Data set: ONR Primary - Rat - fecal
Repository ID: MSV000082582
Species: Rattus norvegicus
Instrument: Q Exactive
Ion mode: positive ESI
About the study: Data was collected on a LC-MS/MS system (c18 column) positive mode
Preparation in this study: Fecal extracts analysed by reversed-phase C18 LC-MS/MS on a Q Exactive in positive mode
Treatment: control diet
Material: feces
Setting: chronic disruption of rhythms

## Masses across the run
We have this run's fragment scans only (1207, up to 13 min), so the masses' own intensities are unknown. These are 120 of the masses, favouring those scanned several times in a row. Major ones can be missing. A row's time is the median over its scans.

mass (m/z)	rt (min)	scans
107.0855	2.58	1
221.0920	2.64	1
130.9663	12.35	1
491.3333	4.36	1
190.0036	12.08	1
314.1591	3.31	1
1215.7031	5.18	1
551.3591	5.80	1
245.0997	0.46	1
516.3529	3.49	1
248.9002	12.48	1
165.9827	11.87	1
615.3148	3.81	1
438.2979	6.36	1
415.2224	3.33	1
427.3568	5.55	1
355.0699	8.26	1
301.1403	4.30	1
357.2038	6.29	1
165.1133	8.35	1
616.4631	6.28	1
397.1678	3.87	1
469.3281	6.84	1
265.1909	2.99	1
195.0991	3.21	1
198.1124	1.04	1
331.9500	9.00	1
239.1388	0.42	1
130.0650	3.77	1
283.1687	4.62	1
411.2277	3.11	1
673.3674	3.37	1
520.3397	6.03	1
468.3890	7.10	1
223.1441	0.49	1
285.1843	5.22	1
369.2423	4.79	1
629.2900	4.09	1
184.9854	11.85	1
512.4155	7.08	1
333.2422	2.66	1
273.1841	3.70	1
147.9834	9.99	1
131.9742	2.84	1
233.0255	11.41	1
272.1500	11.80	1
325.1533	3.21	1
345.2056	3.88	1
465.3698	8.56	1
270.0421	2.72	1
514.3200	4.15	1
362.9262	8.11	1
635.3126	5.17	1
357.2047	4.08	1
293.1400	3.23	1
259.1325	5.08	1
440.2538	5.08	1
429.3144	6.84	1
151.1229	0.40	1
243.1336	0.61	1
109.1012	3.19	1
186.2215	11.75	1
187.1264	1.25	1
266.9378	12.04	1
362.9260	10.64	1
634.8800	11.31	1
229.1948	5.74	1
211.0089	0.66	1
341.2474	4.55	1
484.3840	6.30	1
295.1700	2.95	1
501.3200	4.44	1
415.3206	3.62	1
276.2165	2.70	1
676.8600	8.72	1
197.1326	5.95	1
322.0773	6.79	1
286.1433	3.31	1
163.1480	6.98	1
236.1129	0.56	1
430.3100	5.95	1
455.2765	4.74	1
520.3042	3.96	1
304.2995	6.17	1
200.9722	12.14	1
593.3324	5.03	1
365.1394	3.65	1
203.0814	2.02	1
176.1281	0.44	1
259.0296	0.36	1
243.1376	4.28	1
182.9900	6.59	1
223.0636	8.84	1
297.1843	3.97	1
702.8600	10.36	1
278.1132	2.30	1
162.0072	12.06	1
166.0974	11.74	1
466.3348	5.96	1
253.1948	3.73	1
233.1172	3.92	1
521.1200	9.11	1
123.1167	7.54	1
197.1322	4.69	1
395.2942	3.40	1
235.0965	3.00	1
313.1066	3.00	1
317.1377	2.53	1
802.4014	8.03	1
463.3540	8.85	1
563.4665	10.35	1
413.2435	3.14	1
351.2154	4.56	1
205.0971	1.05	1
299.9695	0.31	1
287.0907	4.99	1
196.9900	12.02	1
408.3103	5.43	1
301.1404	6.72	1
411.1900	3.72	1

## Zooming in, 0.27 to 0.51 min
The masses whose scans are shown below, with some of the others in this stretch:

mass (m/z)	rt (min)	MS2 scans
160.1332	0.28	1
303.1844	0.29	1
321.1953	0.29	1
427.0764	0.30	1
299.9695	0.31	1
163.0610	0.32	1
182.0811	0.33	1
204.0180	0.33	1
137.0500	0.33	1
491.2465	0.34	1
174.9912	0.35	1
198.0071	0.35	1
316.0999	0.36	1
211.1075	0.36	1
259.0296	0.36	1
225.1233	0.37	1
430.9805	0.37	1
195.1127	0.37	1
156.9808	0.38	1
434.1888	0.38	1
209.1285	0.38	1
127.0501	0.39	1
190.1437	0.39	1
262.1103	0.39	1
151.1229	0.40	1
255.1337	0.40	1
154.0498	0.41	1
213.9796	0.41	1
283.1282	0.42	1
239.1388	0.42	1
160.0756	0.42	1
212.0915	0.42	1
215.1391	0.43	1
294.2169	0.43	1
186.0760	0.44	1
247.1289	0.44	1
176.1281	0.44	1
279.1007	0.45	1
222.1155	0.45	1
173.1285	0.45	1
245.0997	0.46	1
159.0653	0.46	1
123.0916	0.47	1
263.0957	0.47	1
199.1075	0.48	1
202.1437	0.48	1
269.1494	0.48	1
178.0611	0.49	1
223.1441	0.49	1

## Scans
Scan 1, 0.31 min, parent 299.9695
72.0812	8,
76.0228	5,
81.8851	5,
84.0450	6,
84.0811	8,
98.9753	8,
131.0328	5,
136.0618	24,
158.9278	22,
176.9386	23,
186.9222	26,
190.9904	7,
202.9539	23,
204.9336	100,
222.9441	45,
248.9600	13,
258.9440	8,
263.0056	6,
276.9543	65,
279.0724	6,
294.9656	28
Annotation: Likely inorganic or metal-containing ion. Estimated probability 0.80.

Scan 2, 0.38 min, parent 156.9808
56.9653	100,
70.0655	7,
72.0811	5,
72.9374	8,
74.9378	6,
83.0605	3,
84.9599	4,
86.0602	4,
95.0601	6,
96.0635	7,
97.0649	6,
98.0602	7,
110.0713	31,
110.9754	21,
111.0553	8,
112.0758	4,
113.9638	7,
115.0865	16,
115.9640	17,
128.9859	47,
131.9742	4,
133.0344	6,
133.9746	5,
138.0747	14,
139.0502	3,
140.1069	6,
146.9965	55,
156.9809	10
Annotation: Precursor loses CO to 128.9859, CH2O2 to 110.9754.

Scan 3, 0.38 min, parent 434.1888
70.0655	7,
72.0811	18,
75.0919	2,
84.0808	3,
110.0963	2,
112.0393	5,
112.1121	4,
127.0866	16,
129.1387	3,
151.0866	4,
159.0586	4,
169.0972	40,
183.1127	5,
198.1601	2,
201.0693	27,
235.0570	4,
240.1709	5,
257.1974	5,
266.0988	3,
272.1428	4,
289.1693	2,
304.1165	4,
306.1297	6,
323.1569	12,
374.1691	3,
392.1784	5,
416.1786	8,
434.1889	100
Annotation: Ion C17H32N5O4S2+, likely [M+H]+ of C17H31N5O4S2; structure open. Estimated probability 0.87. Class: Carboxylic acids and derivatives.
Peak assignments:
434.1889 precursor
416.1786 C17H30N5O3S2+ (H2O lost)
392.1784 C15H30N5O3S2+ (C2H2O lost)
374.1691 C15H28N5O2S2+ (C2H4O2 lost)
323.1569 C12H27N4O2S2+
306.1297 C12H24N3O2S2+
289.1693 C12H25N4O2S+
272.1428 C12H22N3O2S+
266.0988 C9H20N3O2S2+
257.1974 C12H25N4O2+
240.1709 C12H22N3O2+
198.1601 C10H20N3O+
183.1127 C9H15N2O2+
169.0972 C8H13N2O2+
159.0586 C6H11N2OS+
151.0866 C8H11N2O+
129.1387 C7H17N2+
127.0866 C6H11N2O+
112.1121 C7H14N+
112.0393 C5H6NO2+
110.0963 C7H12N+
84.0808 C5H10N+
75.0919 C3H11N2+
72.0811 C4H10N+
70.0655 C4H8N+

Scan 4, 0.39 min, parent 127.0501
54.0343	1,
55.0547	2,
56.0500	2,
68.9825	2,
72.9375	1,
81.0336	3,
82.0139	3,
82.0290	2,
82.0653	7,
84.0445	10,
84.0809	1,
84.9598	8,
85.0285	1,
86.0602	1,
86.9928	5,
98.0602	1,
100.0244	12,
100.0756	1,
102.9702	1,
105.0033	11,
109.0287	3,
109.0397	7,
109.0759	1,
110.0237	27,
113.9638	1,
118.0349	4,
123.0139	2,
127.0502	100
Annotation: [M+H]+ of C5H6N2O2; best candidate, uncertain: Thymine, Cc1cnc(O)nc1O.

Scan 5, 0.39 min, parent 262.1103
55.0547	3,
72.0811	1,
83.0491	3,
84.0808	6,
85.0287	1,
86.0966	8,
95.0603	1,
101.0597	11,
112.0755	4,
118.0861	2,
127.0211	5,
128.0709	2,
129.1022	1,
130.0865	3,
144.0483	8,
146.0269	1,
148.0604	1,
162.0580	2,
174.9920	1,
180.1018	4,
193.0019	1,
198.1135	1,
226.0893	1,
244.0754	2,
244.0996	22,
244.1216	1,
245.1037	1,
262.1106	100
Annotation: Tentative composition C11H20NO4S+. This scan alone may not settle the call. Estimated probability 0.75.
Peak assignments:
262.1106 precursor
244.0996 C11H18NO3S+ (H2O lost)
226.0893 C11H16NO2S+ (2 H2O lost)
180.1018 C10H14NO2+
162.0580 C6H12NO2S+
148.0604 C5H10NO4+
144.0483 C6H10NOS+
130.0865 C6H12NO2+
128.0709 C6H10NO2+
127.0211 C6H7OS+
118.0861 C5H12NO2+
112.0755 C6H10NO+
101.0597 C5H9O2+
86.0966 C5H12N+
85.0287 C4H5O2+
84.0808 C5H10N+
83.0491 C5H7O+
72.0811 C4H10N+
55.0547 C4H7+

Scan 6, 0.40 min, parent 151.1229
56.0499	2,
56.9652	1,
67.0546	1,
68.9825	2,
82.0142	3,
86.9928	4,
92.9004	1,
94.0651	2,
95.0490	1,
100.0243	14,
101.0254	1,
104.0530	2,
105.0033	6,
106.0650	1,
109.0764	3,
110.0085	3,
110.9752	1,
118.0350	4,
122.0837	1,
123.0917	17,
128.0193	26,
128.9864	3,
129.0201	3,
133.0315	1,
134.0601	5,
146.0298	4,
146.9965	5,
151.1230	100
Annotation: Ion formula C9H15N2+; adduct and structure open. This scan alone may not settle the call.

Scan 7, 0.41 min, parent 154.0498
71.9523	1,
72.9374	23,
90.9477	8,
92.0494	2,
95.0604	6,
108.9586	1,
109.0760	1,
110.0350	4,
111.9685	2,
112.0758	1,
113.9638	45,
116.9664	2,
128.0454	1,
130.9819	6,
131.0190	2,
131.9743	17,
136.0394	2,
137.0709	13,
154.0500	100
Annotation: Tentative composition C7H8NO3+.

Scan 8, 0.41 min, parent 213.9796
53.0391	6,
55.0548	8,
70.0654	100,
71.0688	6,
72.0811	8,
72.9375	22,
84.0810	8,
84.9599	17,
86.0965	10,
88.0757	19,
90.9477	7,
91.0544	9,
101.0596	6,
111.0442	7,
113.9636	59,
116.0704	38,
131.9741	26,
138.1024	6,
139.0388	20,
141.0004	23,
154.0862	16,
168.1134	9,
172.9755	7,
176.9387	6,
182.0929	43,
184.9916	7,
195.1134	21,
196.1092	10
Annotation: Likely inorganic or metal-containing ion. This scan alone may not settle the call. Estimated probability 0.78.

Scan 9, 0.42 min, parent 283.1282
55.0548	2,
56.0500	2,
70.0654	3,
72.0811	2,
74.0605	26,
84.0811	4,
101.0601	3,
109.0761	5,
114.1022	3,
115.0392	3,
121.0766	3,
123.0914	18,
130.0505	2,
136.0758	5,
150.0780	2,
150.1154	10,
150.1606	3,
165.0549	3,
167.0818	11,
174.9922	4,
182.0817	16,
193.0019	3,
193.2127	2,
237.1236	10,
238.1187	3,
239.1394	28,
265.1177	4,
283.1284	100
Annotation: Likely Thr-Tyr, CC(O)C(N)C(=O)NC(Cc1ccc(O)cc1)C(=O)O or a close isomer (C13H18N2O5, [M+H]+). Estimated probability 0.73.
Peak assignments:
283.1284 precursor
265.1177 C13H17N2O4+ (H2O lost)
239.1394 C12H19N2O3+ (CO2 lost)
237.1236 C12H17N2O3+ (CH2O2 lost)
182.0817 C9H12NO3+
167.0818 C8H11N2O2+
165.0549 C9H9O3+
150.1154 C9H14N2+•
136.0758 C8H10NO+
130.0505 C5H8NO3+
123.0914 C7H11N2+
121.0766 C7H9N2+
115.0392 C5H7O3+
109.0761 C6H9N2+
101.0601 C5H9O2+
84.0811 C5H10N+
74.0605 C3H8NO+
72.0811 C4H10N+
70.0654 C4H8N+
56.0500 C3H6N+
55.0548 C4H7+

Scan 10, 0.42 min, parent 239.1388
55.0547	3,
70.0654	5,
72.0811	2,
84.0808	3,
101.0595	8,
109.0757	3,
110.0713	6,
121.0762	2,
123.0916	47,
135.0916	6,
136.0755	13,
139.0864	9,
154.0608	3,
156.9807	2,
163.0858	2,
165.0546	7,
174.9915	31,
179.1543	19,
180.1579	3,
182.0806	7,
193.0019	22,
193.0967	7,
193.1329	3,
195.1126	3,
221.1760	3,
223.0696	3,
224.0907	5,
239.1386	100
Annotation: Tentative composition C12H19N2O3+. This scan alone may not settle the call. Estimated probability 0.85.
Peak assignments:
239.1386 precursor
195.1126 C10H15N2O2+ (C2H4O lost)
193.1329 C11H17N2O+ (CH2O2 lost)
193.0967 C10H13N2O2+ (C2H6O lost)
182.0806 C9H12NO3+ (C3H7N lost)
165.0546 C9H9O3+ (C3H10N2 lost)
163.0858 C9H11N2O+ (C3H8O2 lost)
139.0864 C7H11N2O+
136.0755 C8H10NO+
135.0916 C8H11N2+
123.0916 C7H11N2+
121.0762 C7H9N2+
109.0757 C6H9N2+
101.0595 C5H9O2+
84.0808 C5H10N+
72.0811 C4H10N+
70.0654 C4H8N+
55.0547 C4H7+
Candidates for C12H18N2O3 [M+H]+, with the chance of each:
NCCCNC(Cc1ccc(O)cc1)C(=O)O, p=20%
other, p=80%

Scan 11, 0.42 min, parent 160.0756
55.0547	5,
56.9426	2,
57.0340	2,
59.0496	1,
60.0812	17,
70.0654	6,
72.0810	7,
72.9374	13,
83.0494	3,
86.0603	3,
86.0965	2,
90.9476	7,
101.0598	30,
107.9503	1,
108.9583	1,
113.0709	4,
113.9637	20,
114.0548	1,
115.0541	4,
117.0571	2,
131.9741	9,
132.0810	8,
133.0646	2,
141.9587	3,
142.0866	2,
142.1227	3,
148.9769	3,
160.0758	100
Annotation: Tentative composition C10H10NO+.

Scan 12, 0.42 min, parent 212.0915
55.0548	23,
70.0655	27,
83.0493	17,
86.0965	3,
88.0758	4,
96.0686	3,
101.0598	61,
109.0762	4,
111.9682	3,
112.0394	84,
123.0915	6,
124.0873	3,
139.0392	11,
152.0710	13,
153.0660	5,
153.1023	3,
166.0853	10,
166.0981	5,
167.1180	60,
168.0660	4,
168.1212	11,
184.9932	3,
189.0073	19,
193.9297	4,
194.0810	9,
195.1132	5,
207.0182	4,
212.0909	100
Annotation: Ion C10H14NO4+, likely [M+H]+ of C10H13NO4; structure open. Estimated probability 0.82.
Peak assignments:
212.0909 precursor
194.0810 C10H12NO3+ (H2O lost)
168.0660 C8H10NO3+ (C2H4O lost)
152.0710 C8H10NO2+ (C2H4O2 lost)
139.0392 C7H7O3+ (C3H7NO lost)
112.0394 C5H6NO2+
101.0598 C5H9O2+
88.0758 C4H10NO+
83.0493 C5H7O+
70.0655 C4H8N+
55.0548 C4H7+

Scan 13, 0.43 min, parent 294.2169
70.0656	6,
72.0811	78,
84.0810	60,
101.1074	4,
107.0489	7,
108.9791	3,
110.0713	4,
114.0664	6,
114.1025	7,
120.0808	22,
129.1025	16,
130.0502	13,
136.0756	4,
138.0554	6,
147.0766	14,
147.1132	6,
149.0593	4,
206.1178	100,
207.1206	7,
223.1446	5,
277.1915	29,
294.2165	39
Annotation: Ion formula C16H28N3O2+; adduct and structure open. Estimated probability 0.99.
Peak assignments:
294.2165 precursor
277.1915 C16H25N2O2+ (NH3 lost)
223.1446 C12H19N2O2+ (C4H9N lost)
206.1178 C12H16NO2+ (C4H12N2 lost)
149.0593 C9H9O2+
147.1132 C6H15N2O2+
138.0554 C7H8NO2+
129.1025 C6H13N2O+
120.0808 C8H10N+
114.1025 C5H12N3+
114.0664 C4H8N3O+
110.0713 C5H8N3+
107.0489 C7H7O+
101.1074 C5H13N2+
84.0810 C5H10N+
72.0811 C4H10N+
70.0656 C4H8N+

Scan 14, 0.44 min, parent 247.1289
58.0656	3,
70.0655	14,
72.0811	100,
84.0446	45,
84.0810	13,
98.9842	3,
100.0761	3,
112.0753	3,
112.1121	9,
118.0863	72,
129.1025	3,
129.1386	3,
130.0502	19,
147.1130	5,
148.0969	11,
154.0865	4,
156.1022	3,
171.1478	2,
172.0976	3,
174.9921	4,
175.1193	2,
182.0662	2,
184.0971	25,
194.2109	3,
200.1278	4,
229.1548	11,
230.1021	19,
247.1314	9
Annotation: [M+H]+ of C10H18N2O5; best candidate, uncertain: gamma-glutamylvaline, CC(C)C(NC(=O)CCC(N)C(=O)O)C(=O)O. Estimated probability 0.68. Class: Carboxylic acids and derivatives.
Peak assignments:
247.1314 precursor
230.1021 C10H16NO5+ (NH3 lost)
184.0971 C9H14NO3+ (CH5NO2 lost)
148.0969 C6H14NO3+ (C4H5NO2 lost)
147.1130 C6H15N2O2+
130.0502 C5H8NO3+
118.0863 C5H12NO2+
112.1121 C7H14N+
84.0810 C5H10N+
84.0446 C4H6NO+
72.0811 C4H10N+
70.0655 C4H8N+
Candidates for C10H18N2O5 [M+H]+, with the chance of each:
gamma-glutamylvaline, CC(C)C(NC(=O)CCC(N)C(=O)O)C(=O)O, p=68%
2-amino-5-[[(1S)-1-carboxybutyl]amino]-5-oxopentanoic acid, CCCC(NC(=O)CCC(N)C(=O)O)C(=O)O, p=4%
other, p=28%

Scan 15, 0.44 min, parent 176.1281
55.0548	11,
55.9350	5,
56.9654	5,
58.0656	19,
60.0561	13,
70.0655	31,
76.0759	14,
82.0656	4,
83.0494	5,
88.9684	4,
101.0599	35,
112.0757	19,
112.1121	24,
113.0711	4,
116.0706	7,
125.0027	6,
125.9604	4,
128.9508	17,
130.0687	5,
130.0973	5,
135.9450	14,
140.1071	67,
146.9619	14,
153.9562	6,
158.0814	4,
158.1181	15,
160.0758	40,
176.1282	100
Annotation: Ion C8H18NO3+, likely [M+H]+ of C8H17NO3; structure open. Estimated probability 0.97.
Peak assignments:
176.1282 precursor
158.1181 C8H16NO2+ (H2O lost)
140.1071 C8H14NO+ (2 H2O lost)
116.0706 C5H10NO2+ (C3H8O lost)
112.1121 C7H14N+ (CH2O2 + H2O lost)
112.0757 C6H10NO+
101.0599 C5H9O2+ (C3H9NO lost)
83.0494 C5H7O+
82.0656 C5H8N+
76.0759 C3H10NO+
70.0655 C4H8N+
58.0656 C3H8N+
55.0548 C4H7+
Candidates for C8H17NO3 [M+H]+, with the chance of each:
5-(2-hydroxypropylamino)pentanoic acid, CC(O)CNCCCCC(=O)O, p=40%
5-(3-hydroxypropylamino)pentanoic acid, O=C(O)CCCCNCCCO, p=14%
5-hydroxy-N-(3-hydroxypropyl)pentanamide, O=C(CCCCO)NCCCO, p=4%
other, p=42%

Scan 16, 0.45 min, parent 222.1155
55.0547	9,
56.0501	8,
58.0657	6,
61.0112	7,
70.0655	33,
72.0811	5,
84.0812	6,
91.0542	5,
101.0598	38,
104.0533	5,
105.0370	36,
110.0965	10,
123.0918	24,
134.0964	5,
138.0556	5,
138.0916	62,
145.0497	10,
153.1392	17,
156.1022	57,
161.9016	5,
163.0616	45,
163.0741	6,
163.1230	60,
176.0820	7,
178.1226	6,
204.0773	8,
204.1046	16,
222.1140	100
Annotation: Precursor loses H2O to 204.1046. Low-mass fragments fit 101.0598 C5H9O2+, 84.0812 C5H10N+, 72.0811 C4H10N+, 70.0655 C4H8N+, 58.0657 C3H8N+, 56.0501 C3H6N+, 55.0547 C4H7+. Possible markers: 70.0655 (proline immonium).

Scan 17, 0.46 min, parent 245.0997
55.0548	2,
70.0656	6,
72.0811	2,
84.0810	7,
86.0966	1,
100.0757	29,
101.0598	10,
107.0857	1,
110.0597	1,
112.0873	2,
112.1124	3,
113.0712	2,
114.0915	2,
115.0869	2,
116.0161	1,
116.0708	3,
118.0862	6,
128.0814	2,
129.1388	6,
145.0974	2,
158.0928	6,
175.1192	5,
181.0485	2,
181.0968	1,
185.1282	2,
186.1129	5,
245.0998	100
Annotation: Low-mass fragments fit 128.0814 C5H10N3O+, 116.0708 C5H10NO2+, 115.0869 C5H11N2O+, 114.0915 C6H12NO+, 113.0712 C5H9N2O+, 101.0598 C5H9O2+, 100.0757 C5H10NO+, 86.0966 C5H12N+, 84.0810 C5H10N+, 72.0811 C4H10N+, 70.0656 C4H8N+, 55.0548 C4H7+. Possible markers: 84.0810 (lysine or pipecolate immonium), 70.0656 (proline immonium).

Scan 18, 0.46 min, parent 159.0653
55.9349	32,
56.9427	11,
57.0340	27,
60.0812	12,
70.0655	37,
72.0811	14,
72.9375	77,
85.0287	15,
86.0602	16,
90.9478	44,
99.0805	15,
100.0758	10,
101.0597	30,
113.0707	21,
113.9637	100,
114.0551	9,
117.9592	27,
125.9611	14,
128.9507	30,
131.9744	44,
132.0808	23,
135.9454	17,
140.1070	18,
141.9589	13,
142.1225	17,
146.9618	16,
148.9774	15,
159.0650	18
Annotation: Low-mass fragments fit 114.0551 C5H8NO2+, 113.0707 C5H9N2O+, 101.0597 C5H9O2+, 99.0805 C6H11O+, 86.0602 C4H8NO+, 85.0287 C4H5O2+, 57.0340 C3H5O+.

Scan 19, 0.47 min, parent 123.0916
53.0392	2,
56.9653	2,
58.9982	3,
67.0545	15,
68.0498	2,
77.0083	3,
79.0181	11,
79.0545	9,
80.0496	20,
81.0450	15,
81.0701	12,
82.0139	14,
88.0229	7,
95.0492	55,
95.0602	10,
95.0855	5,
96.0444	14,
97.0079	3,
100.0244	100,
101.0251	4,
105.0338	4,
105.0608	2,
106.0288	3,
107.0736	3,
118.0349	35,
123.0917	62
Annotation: Tentative composition C7H11N2+. This scan alone may not settle the call.

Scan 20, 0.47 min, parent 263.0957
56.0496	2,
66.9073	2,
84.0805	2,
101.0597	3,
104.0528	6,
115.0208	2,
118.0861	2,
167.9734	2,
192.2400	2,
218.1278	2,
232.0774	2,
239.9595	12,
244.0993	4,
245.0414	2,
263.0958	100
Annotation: Tentative composition C12H15N4OS+. This scan alone may not settle the call.

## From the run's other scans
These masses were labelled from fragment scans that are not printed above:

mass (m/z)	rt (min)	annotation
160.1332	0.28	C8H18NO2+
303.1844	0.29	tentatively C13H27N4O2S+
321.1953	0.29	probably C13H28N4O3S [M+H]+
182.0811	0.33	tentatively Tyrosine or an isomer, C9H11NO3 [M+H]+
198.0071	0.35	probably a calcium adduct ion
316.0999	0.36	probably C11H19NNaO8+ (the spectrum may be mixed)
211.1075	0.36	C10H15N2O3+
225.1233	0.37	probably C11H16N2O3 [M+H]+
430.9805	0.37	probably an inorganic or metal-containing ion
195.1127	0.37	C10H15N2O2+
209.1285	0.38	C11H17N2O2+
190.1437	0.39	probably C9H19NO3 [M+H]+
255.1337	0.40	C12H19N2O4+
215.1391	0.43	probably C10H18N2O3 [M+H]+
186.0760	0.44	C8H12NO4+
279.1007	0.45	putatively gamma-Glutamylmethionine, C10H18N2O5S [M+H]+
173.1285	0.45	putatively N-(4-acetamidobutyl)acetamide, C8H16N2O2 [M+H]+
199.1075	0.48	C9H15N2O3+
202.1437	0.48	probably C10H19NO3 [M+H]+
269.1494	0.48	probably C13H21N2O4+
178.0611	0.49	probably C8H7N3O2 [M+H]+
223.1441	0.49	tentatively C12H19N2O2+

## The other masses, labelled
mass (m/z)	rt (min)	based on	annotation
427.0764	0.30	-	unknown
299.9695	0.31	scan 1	probably an inorganic or metal-containing ion
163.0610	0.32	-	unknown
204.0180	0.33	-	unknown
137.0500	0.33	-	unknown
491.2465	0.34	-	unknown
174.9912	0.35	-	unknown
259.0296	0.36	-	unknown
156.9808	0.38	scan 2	unknown
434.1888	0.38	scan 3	probably C17H31N5O4S2 [M+H]+
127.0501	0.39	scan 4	tentatively Thymine, C5H6N2O2 [M+H]+
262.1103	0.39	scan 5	tentatively C11H20NO4S+
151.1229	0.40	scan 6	probably C9H15N2+
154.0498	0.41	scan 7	tentatively C7H8NO3+
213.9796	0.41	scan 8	probably an inorganic or metal-containing ion
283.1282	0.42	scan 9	likely Thr-Tyr or an isomer, C13H18N2O5 [M+H]+
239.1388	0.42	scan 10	tentatively C12H19N2O3+
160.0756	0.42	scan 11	tentatively C10H10NO+
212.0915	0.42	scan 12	probably C10H13NO4 [M+H]+
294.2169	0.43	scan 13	C16H28N3O2+
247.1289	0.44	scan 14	tentatively gamma-glutamylvaline, C10H18N2O5 [M+H]+
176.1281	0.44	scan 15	probably C8H17NO3 [M+H]+
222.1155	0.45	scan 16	unknown
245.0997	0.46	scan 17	unknown
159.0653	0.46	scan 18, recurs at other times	unknown (perhaps background, or a peak's tail)
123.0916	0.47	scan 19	tentatively C7H11N2+
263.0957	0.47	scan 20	tentatively C12H15N4OS+